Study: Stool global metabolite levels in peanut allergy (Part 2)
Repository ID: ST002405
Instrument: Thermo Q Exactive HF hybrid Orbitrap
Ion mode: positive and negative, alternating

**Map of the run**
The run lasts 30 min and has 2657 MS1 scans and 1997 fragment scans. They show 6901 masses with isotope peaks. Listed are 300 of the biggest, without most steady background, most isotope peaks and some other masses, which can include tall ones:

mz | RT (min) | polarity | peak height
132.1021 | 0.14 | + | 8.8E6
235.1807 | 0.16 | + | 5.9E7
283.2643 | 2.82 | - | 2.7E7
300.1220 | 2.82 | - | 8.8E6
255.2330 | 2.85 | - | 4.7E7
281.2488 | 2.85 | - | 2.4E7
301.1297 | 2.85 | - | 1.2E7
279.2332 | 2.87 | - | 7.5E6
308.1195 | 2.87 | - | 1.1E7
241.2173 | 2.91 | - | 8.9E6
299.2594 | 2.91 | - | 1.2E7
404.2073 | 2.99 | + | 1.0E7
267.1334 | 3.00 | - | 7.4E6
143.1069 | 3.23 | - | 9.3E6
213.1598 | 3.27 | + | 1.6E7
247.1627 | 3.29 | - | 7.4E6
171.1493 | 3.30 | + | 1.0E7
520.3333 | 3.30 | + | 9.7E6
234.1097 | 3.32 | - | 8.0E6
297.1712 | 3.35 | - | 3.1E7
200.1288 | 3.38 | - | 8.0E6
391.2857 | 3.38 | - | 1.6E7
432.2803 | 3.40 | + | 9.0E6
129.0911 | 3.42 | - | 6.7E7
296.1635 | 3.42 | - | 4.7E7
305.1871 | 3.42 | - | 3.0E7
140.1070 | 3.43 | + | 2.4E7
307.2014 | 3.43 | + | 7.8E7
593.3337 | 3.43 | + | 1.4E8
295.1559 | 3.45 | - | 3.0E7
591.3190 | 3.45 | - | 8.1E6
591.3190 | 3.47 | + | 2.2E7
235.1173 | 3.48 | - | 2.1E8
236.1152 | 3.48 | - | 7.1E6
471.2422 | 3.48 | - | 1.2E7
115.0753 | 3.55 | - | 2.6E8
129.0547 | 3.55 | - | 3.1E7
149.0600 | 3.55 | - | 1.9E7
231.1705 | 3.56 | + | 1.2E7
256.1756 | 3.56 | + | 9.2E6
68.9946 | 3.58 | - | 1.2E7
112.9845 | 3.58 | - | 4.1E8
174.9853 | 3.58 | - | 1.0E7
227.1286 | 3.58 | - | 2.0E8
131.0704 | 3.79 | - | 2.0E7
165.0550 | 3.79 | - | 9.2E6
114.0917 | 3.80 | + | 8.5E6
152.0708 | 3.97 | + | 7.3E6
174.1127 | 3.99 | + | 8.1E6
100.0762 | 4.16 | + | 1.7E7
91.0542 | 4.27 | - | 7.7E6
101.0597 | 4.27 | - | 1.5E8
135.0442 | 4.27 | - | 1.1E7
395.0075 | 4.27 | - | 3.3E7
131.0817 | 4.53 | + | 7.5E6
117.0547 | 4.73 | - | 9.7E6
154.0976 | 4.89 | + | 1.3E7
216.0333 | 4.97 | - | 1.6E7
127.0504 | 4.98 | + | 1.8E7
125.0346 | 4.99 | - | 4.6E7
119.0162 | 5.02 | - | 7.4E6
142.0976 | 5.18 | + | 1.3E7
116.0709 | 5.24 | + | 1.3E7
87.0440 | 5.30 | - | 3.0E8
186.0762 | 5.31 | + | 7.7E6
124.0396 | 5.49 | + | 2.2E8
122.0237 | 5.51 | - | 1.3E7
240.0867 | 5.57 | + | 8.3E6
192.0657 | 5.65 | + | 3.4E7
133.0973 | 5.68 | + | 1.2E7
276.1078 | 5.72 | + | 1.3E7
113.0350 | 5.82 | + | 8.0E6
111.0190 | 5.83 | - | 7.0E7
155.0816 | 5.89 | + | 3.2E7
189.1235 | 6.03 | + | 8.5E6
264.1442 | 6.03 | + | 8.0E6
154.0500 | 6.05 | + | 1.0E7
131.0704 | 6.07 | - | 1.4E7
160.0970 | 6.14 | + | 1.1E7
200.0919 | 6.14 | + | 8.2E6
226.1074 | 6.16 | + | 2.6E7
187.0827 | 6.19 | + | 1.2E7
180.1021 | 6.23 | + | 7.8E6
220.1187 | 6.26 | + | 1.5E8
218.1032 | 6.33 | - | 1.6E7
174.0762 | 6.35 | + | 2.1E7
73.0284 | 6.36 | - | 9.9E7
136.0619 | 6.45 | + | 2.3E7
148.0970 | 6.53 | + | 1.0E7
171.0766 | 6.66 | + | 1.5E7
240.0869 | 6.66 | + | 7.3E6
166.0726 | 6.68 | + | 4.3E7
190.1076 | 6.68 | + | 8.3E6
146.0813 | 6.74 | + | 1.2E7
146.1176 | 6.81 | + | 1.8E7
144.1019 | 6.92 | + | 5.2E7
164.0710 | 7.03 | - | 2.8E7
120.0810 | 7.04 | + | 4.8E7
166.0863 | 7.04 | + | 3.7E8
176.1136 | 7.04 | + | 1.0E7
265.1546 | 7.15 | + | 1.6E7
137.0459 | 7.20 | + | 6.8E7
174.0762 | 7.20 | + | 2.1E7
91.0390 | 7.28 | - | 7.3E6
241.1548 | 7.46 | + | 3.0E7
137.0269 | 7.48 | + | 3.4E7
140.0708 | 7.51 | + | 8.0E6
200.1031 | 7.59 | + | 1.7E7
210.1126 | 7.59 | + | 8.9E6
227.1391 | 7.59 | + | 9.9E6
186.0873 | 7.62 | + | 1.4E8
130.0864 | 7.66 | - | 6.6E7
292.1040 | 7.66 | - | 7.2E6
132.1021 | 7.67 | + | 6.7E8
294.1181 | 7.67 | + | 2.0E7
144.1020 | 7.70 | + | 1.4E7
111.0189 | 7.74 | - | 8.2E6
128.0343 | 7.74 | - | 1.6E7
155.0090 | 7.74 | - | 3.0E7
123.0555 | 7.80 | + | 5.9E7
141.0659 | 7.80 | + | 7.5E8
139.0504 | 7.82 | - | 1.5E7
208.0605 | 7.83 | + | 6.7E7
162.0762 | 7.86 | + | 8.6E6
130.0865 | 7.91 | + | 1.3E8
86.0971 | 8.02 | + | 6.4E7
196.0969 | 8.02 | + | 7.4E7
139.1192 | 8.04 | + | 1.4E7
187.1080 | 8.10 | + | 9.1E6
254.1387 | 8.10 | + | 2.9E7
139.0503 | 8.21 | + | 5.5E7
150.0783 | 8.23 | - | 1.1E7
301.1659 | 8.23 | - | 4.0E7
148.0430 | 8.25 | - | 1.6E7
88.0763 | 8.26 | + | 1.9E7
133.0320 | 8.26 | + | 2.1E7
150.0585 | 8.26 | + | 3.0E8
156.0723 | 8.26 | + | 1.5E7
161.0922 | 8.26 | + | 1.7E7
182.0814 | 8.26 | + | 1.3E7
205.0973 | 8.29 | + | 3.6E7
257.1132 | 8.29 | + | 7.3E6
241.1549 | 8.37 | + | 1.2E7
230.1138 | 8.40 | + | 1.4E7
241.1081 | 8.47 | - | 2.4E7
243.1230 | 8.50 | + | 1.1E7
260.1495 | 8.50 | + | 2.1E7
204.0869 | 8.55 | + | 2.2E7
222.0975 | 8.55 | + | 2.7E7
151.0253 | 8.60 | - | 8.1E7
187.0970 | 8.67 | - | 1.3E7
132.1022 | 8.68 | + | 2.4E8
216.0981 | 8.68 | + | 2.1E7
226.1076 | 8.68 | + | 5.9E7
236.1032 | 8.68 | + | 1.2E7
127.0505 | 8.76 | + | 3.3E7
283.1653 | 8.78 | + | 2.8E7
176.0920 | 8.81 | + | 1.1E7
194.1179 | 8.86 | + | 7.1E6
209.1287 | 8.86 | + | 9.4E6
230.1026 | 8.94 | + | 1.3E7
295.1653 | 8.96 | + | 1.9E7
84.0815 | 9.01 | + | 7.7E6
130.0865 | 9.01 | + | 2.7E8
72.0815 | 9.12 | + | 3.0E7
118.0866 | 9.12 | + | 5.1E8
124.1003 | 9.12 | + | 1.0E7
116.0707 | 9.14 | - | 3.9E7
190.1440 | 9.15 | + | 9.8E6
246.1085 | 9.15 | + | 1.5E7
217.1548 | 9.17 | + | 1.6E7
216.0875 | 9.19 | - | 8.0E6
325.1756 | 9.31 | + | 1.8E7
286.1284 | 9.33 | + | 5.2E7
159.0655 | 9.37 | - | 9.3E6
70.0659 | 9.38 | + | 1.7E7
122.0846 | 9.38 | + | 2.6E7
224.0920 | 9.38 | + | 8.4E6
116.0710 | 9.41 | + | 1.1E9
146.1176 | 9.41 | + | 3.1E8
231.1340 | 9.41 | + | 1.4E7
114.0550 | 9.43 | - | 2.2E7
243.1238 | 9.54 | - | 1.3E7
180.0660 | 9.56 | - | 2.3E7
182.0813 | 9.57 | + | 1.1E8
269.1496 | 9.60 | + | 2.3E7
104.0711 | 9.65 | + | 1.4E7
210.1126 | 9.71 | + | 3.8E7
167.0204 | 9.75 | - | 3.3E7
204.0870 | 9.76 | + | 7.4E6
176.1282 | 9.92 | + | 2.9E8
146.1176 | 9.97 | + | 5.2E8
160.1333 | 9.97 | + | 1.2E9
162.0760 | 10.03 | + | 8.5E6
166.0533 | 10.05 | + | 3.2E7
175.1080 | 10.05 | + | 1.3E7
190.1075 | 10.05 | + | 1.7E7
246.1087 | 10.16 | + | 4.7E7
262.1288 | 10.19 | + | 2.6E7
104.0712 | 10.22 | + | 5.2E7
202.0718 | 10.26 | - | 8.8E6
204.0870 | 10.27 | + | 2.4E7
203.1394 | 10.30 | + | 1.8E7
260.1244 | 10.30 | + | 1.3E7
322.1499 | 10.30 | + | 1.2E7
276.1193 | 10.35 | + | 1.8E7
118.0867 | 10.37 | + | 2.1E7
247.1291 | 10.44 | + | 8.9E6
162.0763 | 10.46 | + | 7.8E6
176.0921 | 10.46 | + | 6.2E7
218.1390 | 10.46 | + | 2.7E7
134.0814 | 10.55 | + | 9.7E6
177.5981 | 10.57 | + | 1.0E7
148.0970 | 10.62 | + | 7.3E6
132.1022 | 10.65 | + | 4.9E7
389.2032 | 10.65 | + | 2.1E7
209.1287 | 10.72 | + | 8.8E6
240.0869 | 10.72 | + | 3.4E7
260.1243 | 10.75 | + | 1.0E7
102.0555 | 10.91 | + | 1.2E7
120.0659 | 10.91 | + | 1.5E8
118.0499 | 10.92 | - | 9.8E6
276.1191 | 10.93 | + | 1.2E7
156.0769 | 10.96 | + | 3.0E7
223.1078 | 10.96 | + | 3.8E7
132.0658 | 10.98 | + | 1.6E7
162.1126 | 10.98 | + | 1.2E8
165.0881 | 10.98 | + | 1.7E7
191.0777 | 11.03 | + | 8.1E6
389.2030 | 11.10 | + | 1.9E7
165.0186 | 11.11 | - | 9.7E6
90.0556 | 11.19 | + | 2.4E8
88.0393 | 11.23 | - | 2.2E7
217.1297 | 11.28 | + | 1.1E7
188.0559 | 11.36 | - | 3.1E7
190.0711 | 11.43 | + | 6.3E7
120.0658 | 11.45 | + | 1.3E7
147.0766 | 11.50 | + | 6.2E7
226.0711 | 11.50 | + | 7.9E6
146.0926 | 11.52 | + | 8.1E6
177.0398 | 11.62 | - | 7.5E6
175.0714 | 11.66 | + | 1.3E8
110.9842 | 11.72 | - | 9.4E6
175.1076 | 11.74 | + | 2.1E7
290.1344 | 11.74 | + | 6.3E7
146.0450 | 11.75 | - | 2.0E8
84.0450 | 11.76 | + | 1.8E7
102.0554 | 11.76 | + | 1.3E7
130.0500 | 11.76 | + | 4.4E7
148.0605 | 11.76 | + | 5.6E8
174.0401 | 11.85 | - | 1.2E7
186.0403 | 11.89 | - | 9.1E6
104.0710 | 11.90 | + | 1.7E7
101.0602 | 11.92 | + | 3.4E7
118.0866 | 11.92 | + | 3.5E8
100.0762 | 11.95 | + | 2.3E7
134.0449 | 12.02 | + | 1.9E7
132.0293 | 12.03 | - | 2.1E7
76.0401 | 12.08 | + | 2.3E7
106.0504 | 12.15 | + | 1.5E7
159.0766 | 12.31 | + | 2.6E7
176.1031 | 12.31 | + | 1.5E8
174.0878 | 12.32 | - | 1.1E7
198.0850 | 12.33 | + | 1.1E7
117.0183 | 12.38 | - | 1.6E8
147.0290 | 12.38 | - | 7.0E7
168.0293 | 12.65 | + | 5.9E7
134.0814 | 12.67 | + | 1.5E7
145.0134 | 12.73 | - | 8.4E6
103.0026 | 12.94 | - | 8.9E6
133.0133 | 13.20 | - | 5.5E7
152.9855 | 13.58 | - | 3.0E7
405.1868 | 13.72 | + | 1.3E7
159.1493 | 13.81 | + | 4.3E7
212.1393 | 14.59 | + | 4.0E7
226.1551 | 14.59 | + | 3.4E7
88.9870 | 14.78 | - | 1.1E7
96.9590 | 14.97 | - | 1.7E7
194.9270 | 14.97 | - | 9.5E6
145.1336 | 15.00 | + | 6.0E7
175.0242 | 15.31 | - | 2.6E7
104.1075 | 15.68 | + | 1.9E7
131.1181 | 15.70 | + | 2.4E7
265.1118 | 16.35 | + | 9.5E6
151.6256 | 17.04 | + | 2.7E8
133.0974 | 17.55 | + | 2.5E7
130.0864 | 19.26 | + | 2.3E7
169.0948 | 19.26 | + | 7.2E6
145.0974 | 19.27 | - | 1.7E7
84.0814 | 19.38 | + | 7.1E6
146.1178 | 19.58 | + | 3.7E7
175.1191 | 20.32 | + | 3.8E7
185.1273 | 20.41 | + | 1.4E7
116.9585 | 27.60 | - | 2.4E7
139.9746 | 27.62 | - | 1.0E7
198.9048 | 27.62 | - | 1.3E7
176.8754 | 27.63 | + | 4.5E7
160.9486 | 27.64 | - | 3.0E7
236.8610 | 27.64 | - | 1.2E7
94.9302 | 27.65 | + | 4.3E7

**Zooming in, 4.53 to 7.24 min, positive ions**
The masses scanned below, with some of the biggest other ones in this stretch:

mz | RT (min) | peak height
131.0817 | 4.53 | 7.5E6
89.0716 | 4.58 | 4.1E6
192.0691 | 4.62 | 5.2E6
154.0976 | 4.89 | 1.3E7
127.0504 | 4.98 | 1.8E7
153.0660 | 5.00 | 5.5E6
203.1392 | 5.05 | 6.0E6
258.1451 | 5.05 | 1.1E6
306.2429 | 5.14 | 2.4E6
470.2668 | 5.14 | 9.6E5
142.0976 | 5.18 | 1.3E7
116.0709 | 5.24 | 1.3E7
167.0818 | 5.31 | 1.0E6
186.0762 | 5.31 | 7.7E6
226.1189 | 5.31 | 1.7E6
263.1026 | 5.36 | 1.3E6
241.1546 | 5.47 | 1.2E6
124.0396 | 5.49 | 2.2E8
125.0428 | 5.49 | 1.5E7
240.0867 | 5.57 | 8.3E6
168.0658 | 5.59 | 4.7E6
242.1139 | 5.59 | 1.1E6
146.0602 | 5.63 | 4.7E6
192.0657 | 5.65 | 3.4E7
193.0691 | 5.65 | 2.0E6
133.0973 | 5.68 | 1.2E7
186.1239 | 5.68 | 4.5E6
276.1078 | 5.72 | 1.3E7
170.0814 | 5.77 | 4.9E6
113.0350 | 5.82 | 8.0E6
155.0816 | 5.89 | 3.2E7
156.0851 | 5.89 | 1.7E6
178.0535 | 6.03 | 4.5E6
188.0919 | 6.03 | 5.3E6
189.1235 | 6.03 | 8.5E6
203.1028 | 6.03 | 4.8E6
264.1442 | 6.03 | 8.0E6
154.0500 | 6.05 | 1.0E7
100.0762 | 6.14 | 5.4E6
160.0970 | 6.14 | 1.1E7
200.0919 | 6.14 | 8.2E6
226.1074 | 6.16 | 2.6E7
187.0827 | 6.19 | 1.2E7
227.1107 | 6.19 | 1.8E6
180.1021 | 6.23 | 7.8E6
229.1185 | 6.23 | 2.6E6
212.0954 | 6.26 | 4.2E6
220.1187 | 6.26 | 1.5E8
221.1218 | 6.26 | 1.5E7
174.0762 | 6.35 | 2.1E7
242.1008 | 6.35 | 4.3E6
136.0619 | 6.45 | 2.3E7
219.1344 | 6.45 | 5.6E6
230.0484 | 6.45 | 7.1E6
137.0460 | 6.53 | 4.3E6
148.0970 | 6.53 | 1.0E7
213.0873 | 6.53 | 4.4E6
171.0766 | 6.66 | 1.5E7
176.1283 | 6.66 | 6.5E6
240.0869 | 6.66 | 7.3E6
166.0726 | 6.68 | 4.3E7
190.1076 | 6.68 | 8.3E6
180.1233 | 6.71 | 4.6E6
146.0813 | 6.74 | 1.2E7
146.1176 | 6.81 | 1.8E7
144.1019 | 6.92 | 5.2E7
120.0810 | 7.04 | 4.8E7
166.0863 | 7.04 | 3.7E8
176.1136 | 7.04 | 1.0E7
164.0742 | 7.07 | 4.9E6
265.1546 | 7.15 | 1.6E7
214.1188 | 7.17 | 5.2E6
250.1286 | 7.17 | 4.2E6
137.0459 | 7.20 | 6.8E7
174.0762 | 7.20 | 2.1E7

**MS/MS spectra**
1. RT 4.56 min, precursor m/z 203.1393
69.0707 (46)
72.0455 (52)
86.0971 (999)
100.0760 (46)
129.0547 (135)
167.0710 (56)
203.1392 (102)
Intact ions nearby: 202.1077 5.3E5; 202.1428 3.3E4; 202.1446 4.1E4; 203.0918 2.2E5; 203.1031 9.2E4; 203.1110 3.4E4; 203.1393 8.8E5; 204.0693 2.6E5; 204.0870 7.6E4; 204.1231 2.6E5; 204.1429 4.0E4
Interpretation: Likely formula C9H18N2O3 ([M+H]+, ion C9H19N2O3+). Estimated probability 0.95. Likely class: Carboxylic acids and derivatives.
Assigned peaks:
  203.1392 = C9H19N2O3+ (precursor)
  129.0547 = C6H9O3+
  100.0760 = C5H10NO+
  86.0971 = C5H12N+
  69.0707 = C5H9+
Possible structures for C9H18N2O3 [M+H]+ (probability):
  Ala-Ile, CCC(C)C(NC(=O)C(C)N)C(=O)O: 23%
  Ala-Leu, CC(C)CC(NC(=O)C(C)N)C(=O)O: 4%
  none of these: 73%

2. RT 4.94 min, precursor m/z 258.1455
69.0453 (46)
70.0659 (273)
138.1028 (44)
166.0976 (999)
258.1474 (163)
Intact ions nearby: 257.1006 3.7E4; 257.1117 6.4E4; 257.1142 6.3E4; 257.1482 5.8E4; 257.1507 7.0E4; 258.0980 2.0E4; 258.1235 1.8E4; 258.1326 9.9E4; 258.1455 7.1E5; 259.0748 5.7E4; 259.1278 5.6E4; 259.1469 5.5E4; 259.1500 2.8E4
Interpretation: Tentative formulas, best first: C11H20N3O4+, score 0.82. Top candidate: [M+H]+ of C11H19N3O4. Under C11H20N3O4+: fragment formulas: 166.0976 C8H12N3O+, 138.1028 C7H12N3+, 70.0659 C4H8N+, 69.0453 C3H5N2+.

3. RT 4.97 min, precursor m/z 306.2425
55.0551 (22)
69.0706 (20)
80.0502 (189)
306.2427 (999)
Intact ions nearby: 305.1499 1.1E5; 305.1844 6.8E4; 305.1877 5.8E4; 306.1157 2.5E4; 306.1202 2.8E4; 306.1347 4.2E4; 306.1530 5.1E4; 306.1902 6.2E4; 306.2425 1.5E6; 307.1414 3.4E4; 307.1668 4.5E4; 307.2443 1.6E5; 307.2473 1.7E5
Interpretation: Composition C19H32NO2+; not identified further. Estimated probability 1.00.
Assigned peaks:
  306.2427 = C19H32NO2+ (precursor)
  80.0502 = C5H6N+
  69.0706 = C5H9+
  55.0551 = C4H7+

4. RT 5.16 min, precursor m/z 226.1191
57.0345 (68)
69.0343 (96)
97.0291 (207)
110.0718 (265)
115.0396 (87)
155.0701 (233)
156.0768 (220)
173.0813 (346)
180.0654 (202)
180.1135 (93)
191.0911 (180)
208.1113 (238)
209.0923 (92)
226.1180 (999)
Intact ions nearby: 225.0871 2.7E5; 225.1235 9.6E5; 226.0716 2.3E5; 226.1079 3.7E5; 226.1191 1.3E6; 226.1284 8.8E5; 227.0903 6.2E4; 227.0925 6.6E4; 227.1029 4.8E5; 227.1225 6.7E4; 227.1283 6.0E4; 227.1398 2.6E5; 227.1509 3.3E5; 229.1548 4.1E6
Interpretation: Likely formula C10H15N3O3 ([M+H]+, ion C10H16N3O3+). Estimated probability 0.85. Likely class: Carboxylic acids and derivatives. A better scan would help confirm this. The spectrum may be mixed.
Assigned peaks:
  226.1180 = C10H16N3O3+ (precursor)
  209.0923 = C10H13N2O3+
  180.1135 = C9H14N3O+
  180.0654 = C9H10NO3+
  156.0768 = C6H10N3O2+
  155.0701 = C8H11O3+
  115.0396 = C5H7O3+
  110.0718 = C5H8N3+
  97.0291 = C5H5O2+
  69.0343 = C4H5O+
  57.0345 = C3H5O+
Possible structures for C10H15N3O3 [M+H]+ (probability):
  CCC(=O)NC(Cc1cncn1C)C(=O)O (in silico): 17%
  none of these: 83%

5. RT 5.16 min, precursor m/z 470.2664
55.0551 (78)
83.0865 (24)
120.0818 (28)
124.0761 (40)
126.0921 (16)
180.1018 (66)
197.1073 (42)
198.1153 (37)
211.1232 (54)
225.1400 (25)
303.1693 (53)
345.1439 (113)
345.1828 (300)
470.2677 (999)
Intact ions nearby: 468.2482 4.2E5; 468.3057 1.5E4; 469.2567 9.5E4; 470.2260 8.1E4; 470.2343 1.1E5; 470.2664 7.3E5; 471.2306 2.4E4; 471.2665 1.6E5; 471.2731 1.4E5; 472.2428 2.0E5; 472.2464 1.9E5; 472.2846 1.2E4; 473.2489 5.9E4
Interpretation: By mass alone: 126.0921 C7H12NO+, 124.0761 C7H10NO+, 55.0551 C4H7+.

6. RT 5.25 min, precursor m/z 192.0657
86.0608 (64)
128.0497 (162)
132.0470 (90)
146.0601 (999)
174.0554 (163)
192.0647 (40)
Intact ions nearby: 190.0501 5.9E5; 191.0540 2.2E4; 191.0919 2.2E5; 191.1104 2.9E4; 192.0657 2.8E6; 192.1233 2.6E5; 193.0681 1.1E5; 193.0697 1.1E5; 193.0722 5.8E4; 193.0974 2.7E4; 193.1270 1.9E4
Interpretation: C10H9NO3, seen as [M+H]+. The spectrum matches (2-oxo-2,3-dihydro-1H-indol-3-yl)acetic acid, O=C(O)CC1C(=O)Nc2ccccc21 (MSI level 2). The isomer O=C(O)Cc1c(O)[nH]c2ccccc12 fits about as well. Compound class: Organoheterocyclic compounds / Indoles and derivatives.
Assigned peaks:
  192.0647 = C10H10NO3+ (precursor)
  174.0554 = C10H8NO2+
  146.0601 = C9H8NO+
  128.0497 = C9H6N+

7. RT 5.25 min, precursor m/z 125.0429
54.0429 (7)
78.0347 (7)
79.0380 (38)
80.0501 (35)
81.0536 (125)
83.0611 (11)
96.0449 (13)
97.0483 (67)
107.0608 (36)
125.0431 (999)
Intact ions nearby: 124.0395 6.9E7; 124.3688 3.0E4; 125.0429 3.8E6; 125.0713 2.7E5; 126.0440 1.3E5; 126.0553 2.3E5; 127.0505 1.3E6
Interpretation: Composition C6H6NO2+; not identified further. The selected precursor is its M+1 isotope peak.

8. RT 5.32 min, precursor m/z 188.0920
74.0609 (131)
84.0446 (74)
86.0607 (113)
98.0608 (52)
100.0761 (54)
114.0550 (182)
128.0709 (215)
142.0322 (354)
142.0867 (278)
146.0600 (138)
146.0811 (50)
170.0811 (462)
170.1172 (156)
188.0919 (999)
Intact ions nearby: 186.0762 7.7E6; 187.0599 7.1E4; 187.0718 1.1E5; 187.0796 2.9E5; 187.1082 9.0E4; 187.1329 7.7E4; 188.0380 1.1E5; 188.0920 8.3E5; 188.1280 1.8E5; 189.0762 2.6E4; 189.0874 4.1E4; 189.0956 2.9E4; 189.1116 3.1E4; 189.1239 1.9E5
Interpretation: Likely formula C8H13NO4 ([M+H]+, ion C8H14NO4+). Estimated probability 0.73.
Assigned peaks:
  188.0919 = C8H14NO4+ (precursor)
  170.0811 = C8H12NO3+
  146.0811 = C6H12NO3+
  142.0867 = C7H12NO2+
  128.0709 = C6H10NO2+
  114.0550 = C5H8NO2+
  100.0761 = C5H10NO+
  98.0608 = C5H8NO+
  86.0607 = C4H8NO+
  84.0446 = C4H6NO+
  74.0609 = C3H8NO+

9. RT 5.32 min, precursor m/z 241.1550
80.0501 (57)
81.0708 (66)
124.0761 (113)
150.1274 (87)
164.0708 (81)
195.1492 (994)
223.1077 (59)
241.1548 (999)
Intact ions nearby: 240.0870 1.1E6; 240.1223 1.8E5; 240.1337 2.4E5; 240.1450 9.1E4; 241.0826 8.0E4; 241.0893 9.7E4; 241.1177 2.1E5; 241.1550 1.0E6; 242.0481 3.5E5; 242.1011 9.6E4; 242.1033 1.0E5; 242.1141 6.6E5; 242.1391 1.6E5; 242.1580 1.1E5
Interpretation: Likely formula C12H20N2O3 ([M+H]+, ion C12H21N2O3+). Estimated probability 0.78. Likely class: Carboxylic acids and derivatives.
Assigned peaks:
  241.1548 = C12H21N2O3+ (precursor)
  195.1492 = C11H19N2O+
  164.0708 = C9H10NO2+
  150.1274 = C10H16N+
  124.0761 = C7H10NO+
  81.0708 = C6H9+
  80.0501 = C5H6N+

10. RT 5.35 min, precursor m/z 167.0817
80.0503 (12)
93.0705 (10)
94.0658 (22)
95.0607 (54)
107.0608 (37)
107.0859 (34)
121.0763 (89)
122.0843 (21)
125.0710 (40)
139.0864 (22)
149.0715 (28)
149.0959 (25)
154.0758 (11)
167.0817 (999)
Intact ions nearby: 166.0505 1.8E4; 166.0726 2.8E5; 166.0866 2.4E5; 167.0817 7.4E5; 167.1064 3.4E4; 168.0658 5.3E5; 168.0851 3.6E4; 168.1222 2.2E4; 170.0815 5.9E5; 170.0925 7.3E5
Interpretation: Composition C8H11N2O2+; not identified further. Estimated probability 0.99.
Assigned peaks:
  167.0817 = C8H11N2O2+ (precursor)
  149.0715 = C8H9N2O+
  139.0864 = C7H11N2O+
  125.0710 = C6H9N2O+
  122.0843 = C7H10N2+•
  121.0763 = C7H9N2+
  107.0608 = C6H7N2+
  95.0607 = C5H7N2+
  94.0658 = C6H8N+
  93.0705 = C7H9+
  80.0503 = C5H6N+

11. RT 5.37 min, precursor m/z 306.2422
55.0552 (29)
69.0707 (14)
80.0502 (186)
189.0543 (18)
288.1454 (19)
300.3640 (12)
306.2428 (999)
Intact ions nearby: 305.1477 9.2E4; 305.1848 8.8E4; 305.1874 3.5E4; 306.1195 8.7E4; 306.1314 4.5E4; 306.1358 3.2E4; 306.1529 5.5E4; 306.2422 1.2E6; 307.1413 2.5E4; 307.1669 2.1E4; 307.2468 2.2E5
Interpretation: Tentative formulas, best first: C19H32NO2+, score 0.57. Top candidate: [M+H]+ of C19H31NO2. Under C19H32NO2+: assigned ions: 80.0502 C5H6N+, 69.0707 C5H9+, 55.0552 C4H7+.

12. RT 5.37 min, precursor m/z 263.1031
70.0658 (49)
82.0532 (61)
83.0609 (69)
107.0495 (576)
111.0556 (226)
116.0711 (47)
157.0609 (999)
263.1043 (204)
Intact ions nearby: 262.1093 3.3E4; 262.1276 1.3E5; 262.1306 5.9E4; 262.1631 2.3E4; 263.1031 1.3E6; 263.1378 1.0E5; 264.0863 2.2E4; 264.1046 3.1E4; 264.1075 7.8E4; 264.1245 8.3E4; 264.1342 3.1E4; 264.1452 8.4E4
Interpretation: Best ion formula, uncertain: C13H15N2O4+. Estimated probability 0.51.
Assigned peaks:
  263.1043 = C13H15N2O4+ (precursor)
  157.0609 = C6H9N2O3+
  116.0711 = C5H10NO2+
  111.0556 = C5H7N2O+
  107.0495 = C7H7O+
  83.0609 = C4H7N2+
  70.0658 = C4H8N+

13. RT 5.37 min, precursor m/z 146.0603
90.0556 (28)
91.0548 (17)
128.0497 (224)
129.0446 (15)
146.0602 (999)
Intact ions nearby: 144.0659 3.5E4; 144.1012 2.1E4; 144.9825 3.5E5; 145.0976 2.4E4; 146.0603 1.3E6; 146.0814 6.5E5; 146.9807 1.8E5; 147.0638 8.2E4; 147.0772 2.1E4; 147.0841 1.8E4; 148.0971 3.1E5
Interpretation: Appears at about the same time as scan 6, which has this ion among its fragments, so it may be a piece broken off in the ion source. Going by this scan only: Composition C9H8NO+; not identified further. Estimated probability 1.00.
Assigned peaks:
  146.0602 = C9H8NO+ (precursor)
  128.0497 = C9H6N+
  91.0548 = C7H7+

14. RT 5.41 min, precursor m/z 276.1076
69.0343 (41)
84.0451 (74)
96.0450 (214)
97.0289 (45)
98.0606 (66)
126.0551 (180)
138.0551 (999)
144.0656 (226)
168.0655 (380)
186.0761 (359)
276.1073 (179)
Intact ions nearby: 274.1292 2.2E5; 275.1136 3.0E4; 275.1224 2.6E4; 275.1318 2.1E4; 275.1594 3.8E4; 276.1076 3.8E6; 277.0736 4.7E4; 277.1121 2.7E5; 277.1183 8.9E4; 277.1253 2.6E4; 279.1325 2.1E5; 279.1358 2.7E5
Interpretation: Composition C11H18NO7+; not identified further. Estimated probability 1.00. Likely class: Organooxygen compounds.
Assigned peaks:
  276.1073 = C11H18NO7+ (precursor)
  186.0761 = C8H12NO4+
  168.0655 = C8H10NO3+
  144.0656 = C6H10NO3+
  138.0551 = C7H8NO2+
  126.0551 = C6H8NO2+
  98.0606 = C5H8NO+
  97.0289 = C5H5O2+
  96.0450 = C5H6NO+
  84.0451 = C4H6NO+
  69.0343 = C4H5O+

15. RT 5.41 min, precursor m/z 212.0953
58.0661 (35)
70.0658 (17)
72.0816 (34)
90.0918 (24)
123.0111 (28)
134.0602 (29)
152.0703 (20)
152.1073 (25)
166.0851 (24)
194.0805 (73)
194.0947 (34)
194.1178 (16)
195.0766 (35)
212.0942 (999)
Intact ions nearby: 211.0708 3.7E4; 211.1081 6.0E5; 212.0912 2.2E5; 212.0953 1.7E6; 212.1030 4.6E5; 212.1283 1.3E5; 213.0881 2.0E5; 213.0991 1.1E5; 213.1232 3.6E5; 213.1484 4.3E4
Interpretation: Best ion formula, uncertain: C7H18NO4S+. The call may need more than this one scan.

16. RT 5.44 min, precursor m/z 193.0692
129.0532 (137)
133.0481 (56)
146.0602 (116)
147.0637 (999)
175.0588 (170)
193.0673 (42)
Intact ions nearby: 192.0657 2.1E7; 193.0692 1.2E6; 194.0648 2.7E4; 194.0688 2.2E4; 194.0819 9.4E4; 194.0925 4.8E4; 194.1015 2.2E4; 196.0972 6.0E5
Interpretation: Likely siloxane background ion. Estimated probability 0.95.

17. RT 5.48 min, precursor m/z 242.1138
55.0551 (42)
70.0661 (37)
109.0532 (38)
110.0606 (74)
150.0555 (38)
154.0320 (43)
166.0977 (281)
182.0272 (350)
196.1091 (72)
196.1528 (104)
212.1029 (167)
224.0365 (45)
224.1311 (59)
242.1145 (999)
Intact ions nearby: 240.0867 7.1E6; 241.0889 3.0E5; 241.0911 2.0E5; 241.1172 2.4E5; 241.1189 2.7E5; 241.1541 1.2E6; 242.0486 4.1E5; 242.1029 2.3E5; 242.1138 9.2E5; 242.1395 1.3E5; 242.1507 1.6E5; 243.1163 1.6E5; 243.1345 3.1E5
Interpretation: Composition C10H16N3O4+; not identified further. A better scan would help confirm this. Estimated probability 0.97. The spectrum may be mixed.
Assigned peaks:
  242.1145 = C10H16N3O4+ (precursor)
  212.1029 = C9H14N3O3+
  196.1091 = C9H14N3O2+
  166.0977 = C8H12N3O+
  150.0555 = C8H8NO2+
  110.0606 = C6H8NO+
  109.0532 = C6H7NO+•
  70.0661 = C4H8N+
  55.0551 = C4H7+

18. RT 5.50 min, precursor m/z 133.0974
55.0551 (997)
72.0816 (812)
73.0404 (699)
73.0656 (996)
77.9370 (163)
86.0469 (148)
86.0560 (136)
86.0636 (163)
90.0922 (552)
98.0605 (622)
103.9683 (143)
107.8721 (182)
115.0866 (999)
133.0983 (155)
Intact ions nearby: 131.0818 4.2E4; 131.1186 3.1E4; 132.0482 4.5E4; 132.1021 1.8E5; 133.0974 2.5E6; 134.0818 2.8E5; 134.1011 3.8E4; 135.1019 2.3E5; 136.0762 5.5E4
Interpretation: Likely formula C5H12N2O2 ([M+H]+, ion C5H13N2O2+). Estimated probability 0.96. Likely class: Carboximidic acids and derivatives.
Assigned peaks:
  133.0983 = C5H13N2O2+ (precursor)
  115.0866 = C5H11N2O+
  98.0605 = C5H8NO+
  90.0922 = C4H12NO+
  73.0656 = C4H9O+
  73.0404 = C2H5N2O+
  72.0816 = C4H10N+
  55.0551 = C4H7+
Possible structures for C5H12N2O2 [M+H]+ (probability):
  4-hydroxybutylurea, NC(=O)NCCCCO (in silico): 19%
  none of these: 81%

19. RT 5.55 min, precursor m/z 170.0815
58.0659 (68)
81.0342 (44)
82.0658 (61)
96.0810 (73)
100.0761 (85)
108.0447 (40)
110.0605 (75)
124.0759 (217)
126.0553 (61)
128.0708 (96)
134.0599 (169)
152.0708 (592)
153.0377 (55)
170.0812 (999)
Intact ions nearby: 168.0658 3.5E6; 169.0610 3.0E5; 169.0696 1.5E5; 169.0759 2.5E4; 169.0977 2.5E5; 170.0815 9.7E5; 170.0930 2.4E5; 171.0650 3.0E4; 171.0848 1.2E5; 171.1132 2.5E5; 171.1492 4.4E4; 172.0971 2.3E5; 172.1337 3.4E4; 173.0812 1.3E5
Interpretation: Likely formula C8H11NO3 ([M+H]+, ion C8H12NO3+). A better scan would help confirm this. Estimated probability 0.79.
Assigned peaks:
  170.0812 = C8H12NO3+ (precursor)
  152.0708 = C8H10NO2+
  134.0599 = C8H8NO+
  128.0708 = C6H10NO2+
  126.0553 = C6H8NO2+
  124.0759 = C7H10NO+
  110.0605 = C6H8NO+
  108.0447 = C6H6NO+
  100.0761 = C5H10NO+
  96.0810 = C6H10N+
  82.0658 = C5H8N+
  81.0342 = C5H5O+
  58.0659 = C3H8N+
Possible structures for C8H11NO3 [M+H]+ (probability):
  pyridoxine, Cc1ncc(CO)c(CO)c1O: 18%
  1-(2,3-dihydro-1,3-oxazol-2-yl)-4-hydroxypent-1-en-3-one, CC(O)C(=O)C=CC1NC=CO1: 5%
  1-(2-hydroxyethyl)-5-(hydroxymethyl)pyrrole-2-carbaldehyde, O=Cc1ccc(CO)n1CCO: 3%
  none of these: 74%

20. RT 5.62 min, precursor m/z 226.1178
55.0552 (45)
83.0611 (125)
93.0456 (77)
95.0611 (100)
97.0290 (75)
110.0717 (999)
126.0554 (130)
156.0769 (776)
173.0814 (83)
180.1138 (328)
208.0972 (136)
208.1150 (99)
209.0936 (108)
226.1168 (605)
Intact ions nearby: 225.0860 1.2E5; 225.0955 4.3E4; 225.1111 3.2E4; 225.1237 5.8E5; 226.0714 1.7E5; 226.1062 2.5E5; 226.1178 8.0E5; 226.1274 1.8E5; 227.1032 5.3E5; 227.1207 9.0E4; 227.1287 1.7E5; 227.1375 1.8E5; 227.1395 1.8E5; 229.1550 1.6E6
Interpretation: Tentative: C4:0 N-Acyl Histidine (C10H15N3O3, [M+H]+), O=C(O)C(Cc1c[nH]cn1)NC(=O)CCC, or a close isomer. The spectrum does not separate it from His-C4:0 (CCCC(=O)NC(Cc1ncc[nH]1)C(=O)O).
Assigned peaks:
  226.1168 = C10H16N3O3+ (precursor)
  180.1138 = C9H14N3O+
  156.0769 = C6H10N3O2+
  110.0717 = C5H8N3+
  95.0611 = C5H7N2+
  93.0456 = C5H5N2+
  83.0611 = C4H7N2+

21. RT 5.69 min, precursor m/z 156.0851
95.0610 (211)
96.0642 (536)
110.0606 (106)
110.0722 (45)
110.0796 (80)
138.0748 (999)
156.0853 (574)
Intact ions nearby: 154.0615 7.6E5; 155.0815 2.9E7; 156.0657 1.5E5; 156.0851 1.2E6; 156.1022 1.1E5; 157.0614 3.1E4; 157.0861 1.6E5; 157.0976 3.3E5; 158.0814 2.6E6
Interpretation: Composition C7H11N2O2+; not identified further. The selected precursor is its M+1 isotope peak.

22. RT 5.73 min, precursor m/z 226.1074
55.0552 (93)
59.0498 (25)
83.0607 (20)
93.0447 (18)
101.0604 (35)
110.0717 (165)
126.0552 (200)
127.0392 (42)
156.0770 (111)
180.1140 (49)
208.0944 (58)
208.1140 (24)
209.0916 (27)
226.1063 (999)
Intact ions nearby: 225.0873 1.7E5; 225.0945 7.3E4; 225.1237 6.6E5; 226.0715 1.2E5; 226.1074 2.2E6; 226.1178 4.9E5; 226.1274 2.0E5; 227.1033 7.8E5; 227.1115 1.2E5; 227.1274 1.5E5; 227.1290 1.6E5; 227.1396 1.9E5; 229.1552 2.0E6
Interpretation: Best ion formula, uncertain: C11H16NO4+. A better scan would help confirm this.

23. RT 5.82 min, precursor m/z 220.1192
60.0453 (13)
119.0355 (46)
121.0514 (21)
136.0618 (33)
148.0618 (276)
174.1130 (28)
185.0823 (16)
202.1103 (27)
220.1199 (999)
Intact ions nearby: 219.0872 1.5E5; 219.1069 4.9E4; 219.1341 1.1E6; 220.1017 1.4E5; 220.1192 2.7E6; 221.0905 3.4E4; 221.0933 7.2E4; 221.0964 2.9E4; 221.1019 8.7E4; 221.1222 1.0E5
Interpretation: [M+H]+ of C10H13N5O; a weak lead is 3-ethyl-1-(7H-purin-6-yl)azetidin-3-ol, CCC1(O)CN(c2ncnc3nc[nH]c23)C1 or something close to it. Estimated probability 0.51. Likely class: Imidazopyrimidines.
Assigned peaks:
  220.1199 = C10H14N5O+ (precursor)
  185.0823 = C10H9N4+
  148.0618 = C6H6N5+
  136.0618 = C5H6N5+
  121.0514 = C5H5N4+
  119.0355 = C5H3N4+
  60.0453 = C2H6NO+

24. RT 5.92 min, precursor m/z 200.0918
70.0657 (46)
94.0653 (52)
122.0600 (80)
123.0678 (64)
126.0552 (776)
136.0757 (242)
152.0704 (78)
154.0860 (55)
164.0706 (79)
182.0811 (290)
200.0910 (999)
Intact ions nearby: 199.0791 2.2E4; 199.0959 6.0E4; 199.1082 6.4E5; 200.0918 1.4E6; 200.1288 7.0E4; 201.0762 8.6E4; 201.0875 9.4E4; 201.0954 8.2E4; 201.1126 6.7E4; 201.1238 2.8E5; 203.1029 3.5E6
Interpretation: Likely formula C9H13NO4 ([M+H]+, ion C9H14NO4+). Estimated probability 0.85.
Assigned peaks:
  200.0910 = C9H14NO4+ (precursor)
  182.0811 = C9H12NO3+
  164.0706 = C9H10NO2+
  154.0860 = C8H12NO2+
  152.0704 = C8H10NO2+
  136.0757 = C8H10NO+
  126.0552 = C6H8NO2+
  122.0600 = C7H8NO+
  94.0653 = C6H8N+
  70.0657 = C4H8N+
Possible structures for C9H13NO4 [M+H]+ (probability):
  Cc1ncc(CO)c(C(O)CO)c1O (in silico): 15%
  1-(3-hydroxy-6-methyl-2-pyridinyl)propane-1,2,3-triol, Cc1ccc(O)c(C(O)C(O)CO)n1: 5%
  CC(=O)C1=CC(=O)CC(O)C(CO)N1: 4%
  none of these: 76%

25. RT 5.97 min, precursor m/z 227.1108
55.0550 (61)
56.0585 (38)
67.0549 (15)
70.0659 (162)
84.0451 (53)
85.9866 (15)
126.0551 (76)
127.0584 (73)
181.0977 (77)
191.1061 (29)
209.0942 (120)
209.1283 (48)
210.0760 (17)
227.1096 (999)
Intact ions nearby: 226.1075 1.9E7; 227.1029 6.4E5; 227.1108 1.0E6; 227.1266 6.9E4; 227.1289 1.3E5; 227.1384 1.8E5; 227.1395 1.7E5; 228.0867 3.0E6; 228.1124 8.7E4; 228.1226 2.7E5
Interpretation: Composition C11H16NO4+; not identified further. The selected precursor is its M+1 isotope peak. The spectrum may be mixed.

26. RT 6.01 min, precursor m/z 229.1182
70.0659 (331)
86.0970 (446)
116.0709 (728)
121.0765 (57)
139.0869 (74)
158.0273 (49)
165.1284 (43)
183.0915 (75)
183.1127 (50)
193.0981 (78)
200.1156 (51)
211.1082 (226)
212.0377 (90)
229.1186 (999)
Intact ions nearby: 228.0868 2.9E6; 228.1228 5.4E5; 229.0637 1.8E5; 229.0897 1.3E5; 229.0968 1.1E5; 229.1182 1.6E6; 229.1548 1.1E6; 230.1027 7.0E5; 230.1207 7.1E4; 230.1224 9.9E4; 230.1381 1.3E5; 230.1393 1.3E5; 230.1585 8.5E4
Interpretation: Composition C10H17N2O4+; not identified further. Estimated probability 0.98.
Assigned peaks:
  229.1186 = C10H17N2O4+ (precursor)
  211.1082 = C10H15N2O3+
  193.0981 = C10H13N2O2+
  183.1127 = C9H15N2O2+
  139.0869 = C7H11N2O+
  121.0765 = C7H9N2+
  116.0709 = C5H10NO2+
  86.0970 = C5H12N+
  70.0659 = C4H8N+

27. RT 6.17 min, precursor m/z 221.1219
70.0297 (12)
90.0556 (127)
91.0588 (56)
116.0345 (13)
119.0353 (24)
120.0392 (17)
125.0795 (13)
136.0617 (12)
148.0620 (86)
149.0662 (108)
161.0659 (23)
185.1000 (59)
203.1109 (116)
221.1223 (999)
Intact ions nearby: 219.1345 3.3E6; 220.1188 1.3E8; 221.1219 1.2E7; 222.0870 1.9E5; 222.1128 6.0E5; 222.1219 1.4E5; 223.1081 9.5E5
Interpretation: Best ion formula, uncertain: C9H18NO5+. The selected precursor is its M+1 isotope peak.

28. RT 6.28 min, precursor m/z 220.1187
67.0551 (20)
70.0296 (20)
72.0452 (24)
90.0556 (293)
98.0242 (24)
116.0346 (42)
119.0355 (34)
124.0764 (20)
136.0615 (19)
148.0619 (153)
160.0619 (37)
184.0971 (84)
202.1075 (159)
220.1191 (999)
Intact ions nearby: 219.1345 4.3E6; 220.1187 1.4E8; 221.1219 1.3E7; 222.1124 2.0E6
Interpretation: Likely pantothenic acid, CC(C)(CO)C(O)C(=O)NCCC(=O)O (C9H17NO5, [M+H]+). Estimated probability 0.83.
Assigned peaks:
  220.1191 = C9H18NO5+ (precursor)
  202.1075 = C9H16NO4+
  184.0971 = C9H14NO3+
  136.0615 = C4H10NO4+
  124.0764 = C7H10NO+
  116.0346 = C4H6NO3+ from *C(=O)NCCC(=O)O
  98.0242 = C4H4NO2+
  90.0556 = C3H8NO2+
  72.0452 = C3H6NO+
  70.0296 = C3H4NO+
  67.0551 = C5H7+
Possible structures for C9H17NO5 [M+H]+ (probability):
  pantothenic acid, CC(C)(CO)C(O)C(=O)NCCC(=O)O: 83%
  none of these: 17%

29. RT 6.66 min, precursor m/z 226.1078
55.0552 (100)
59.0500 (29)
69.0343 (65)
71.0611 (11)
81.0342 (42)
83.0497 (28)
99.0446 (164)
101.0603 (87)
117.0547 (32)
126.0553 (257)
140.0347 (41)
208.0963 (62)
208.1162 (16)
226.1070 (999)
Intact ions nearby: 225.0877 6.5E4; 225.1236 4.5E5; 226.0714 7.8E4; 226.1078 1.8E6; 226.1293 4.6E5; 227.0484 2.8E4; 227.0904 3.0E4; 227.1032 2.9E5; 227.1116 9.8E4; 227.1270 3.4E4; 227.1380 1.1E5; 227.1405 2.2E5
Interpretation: Best ion formula, uncertain: C11H16NO4+. Estimated probability 0.80.
Assigned peaks:
  226.1070 = C11H16NO4+ (precursor)
  208.0963 = C11H14NO3+
  140.0347 = C6H6NO3+
  126.0553 = C6H8NO2+
  117.0547 = C5H9O3+
  101.0603 = C5H9O2+
  99.0446 = C5H7O2+
  83.0497 = C5H7O+
  81.0342 = C5H5O+
  69.0343 = C4H5O+
  59.0500 = C3H7O+
  55.0552 = C4H7+
Possible structures for C11H15NO4 [M+H]+ (probability):
  Cc1cn(C2CCC(CO)O2)c(=O)cc1O: 21%
  Cc1c(O)c(=O)ccn1C1CCC(CO)O1: 10%
  5-(3-hydroxy-2-methyl-4-oxo-1-pyridinyl)pentanoic acid, Cc1c(O)c(=O)ccn1CCCCC(=O)O: 9%
  none of these: 60%

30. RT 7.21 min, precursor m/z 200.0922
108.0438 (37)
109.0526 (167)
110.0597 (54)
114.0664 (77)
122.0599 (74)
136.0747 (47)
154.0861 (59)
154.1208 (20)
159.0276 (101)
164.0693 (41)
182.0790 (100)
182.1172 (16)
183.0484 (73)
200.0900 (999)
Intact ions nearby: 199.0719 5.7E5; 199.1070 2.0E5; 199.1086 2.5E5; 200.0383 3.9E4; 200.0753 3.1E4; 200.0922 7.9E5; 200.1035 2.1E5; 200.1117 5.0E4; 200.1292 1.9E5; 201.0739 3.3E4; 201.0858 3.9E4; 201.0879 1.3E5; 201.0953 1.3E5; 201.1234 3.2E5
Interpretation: Neutral losses: CH2O2 to 154.0861.

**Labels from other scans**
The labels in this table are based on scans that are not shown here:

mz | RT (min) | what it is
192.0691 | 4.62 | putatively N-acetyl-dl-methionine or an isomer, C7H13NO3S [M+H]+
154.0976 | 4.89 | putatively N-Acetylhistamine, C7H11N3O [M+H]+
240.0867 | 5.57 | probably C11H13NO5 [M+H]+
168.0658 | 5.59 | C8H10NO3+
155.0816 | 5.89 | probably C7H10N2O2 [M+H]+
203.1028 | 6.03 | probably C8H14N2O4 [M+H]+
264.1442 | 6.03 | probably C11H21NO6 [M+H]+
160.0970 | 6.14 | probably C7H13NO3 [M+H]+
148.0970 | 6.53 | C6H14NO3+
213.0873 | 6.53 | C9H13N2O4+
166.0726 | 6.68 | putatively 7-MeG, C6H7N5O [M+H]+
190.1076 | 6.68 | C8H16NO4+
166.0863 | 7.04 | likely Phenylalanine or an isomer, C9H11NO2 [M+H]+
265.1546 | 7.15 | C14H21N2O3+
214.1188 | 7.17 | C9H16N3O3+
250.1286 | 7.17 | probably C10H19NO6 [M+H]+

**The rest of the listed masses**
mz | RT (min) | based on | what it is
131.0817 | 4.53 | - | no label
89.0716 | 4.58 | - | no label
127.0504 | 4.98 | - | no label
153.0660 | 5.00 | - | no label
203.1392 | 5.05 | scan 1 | probably C9H18N2O3 [M+H]+
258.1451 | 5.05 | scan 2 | no label
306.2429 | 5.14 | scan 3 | C19H32NO2+
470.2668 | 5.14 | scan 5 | no label
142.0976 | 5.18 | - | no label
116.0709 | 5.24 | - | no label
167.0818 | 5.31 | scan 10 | C8H11N2O2+
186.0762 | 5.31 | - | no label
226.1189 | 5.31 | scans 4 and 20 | tentatively C4:0 N-Acyl Histidine or an isomer, C10H15N3O3 [M+H]+
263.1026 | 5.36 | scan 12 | tentatively C13H15N2O4+
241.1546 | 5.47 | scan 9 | probably C12H20N2O3 [M+H]+
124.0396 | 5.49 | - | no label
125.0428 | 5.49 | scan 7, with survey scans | probably an isotope peak of 124.0396
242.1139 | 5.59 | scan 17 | probably C10H16N3O4+ (the spectrum may be mixed)
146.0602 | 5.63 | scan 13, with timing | C9H8NO+, probably an in-source fragment of the molecule that gives 192.0657 (putatively (2-oxo-2,3-dihydro-1H-indol-3-yl)acetic acid or an isomer)
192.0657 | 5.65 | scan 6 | putatively (2-oxo-2,3-dihydro-1H-indol-3-yl)acetic acid or an isomer, C10H9NO3 [M+H]+
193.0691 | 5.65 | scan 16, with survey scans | probably an isotope peak of 192.0657
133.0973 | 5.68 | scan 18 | probably C5H12N2O2 [M+H]+
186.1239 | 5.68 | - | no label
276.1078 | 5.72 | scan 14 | C11H18NO7+
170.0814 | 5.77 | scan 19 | probably C8H11NO3 [M+H]+
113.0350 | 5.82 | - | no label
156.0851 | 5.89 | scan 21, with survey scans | probably an isotope peak of 155.0816
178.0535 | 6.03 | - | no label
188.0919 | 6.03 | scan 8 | probably C8H13NO4 [M+H]+
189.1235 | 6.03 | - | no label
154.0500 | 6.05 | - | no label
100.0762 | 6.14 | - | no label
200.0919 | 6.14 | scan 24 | probably C9H13NO4 [M+H]+
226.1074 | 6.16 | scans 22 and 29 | tentatively C11H16NO4+
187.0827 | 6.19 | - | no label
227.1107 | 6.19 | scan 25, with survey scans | probably an isotope peak of 226.1074
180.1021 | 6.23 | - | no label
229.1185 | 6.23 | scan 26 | C10H17N2O4+
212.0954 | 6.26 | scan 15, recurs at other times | tentatively C7H18NO4S+ (perhaps background, or a peak's tail)
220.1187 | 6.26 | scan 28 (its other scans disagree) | likely pantothenic acid, C9H17NO5 [M+H]+
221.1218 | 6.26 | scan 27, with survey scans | probably an isotope peak of 220.1187
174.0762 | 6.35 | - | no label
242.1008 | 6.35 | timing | probably [M+Na]+ of the molecule that gives 220.1187 (likely pantothenic acid)
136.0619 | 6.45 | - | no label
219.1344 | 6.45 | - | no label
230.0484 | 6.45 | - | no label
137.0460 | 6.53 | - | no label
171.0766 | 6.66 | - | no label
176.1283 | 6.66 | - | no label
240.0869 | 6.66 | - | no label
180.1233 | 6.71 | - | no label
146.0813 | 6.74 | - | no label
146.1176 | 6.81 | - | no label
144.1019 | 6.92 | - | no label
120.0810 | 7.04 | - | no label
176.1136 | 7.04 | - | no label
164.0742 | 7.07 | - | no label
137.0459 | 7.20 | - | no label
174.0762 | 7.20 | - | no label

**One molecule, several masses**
- At 5.65 min, 2 masses probably come from one molecule, putatively (2-oxo-2,3-dihydro-1H-indol-3-yl)acetic acid or an isomer (C10H9NO3): 192.0657 [M+H]+ and 146.0602 fragment.
- At 6.26 min, 2 masses probably come from one molecule, likely pantothenic acid (C9H17NO5): 220.1187 [M+H]+ and 242.1008 [M+Na]+.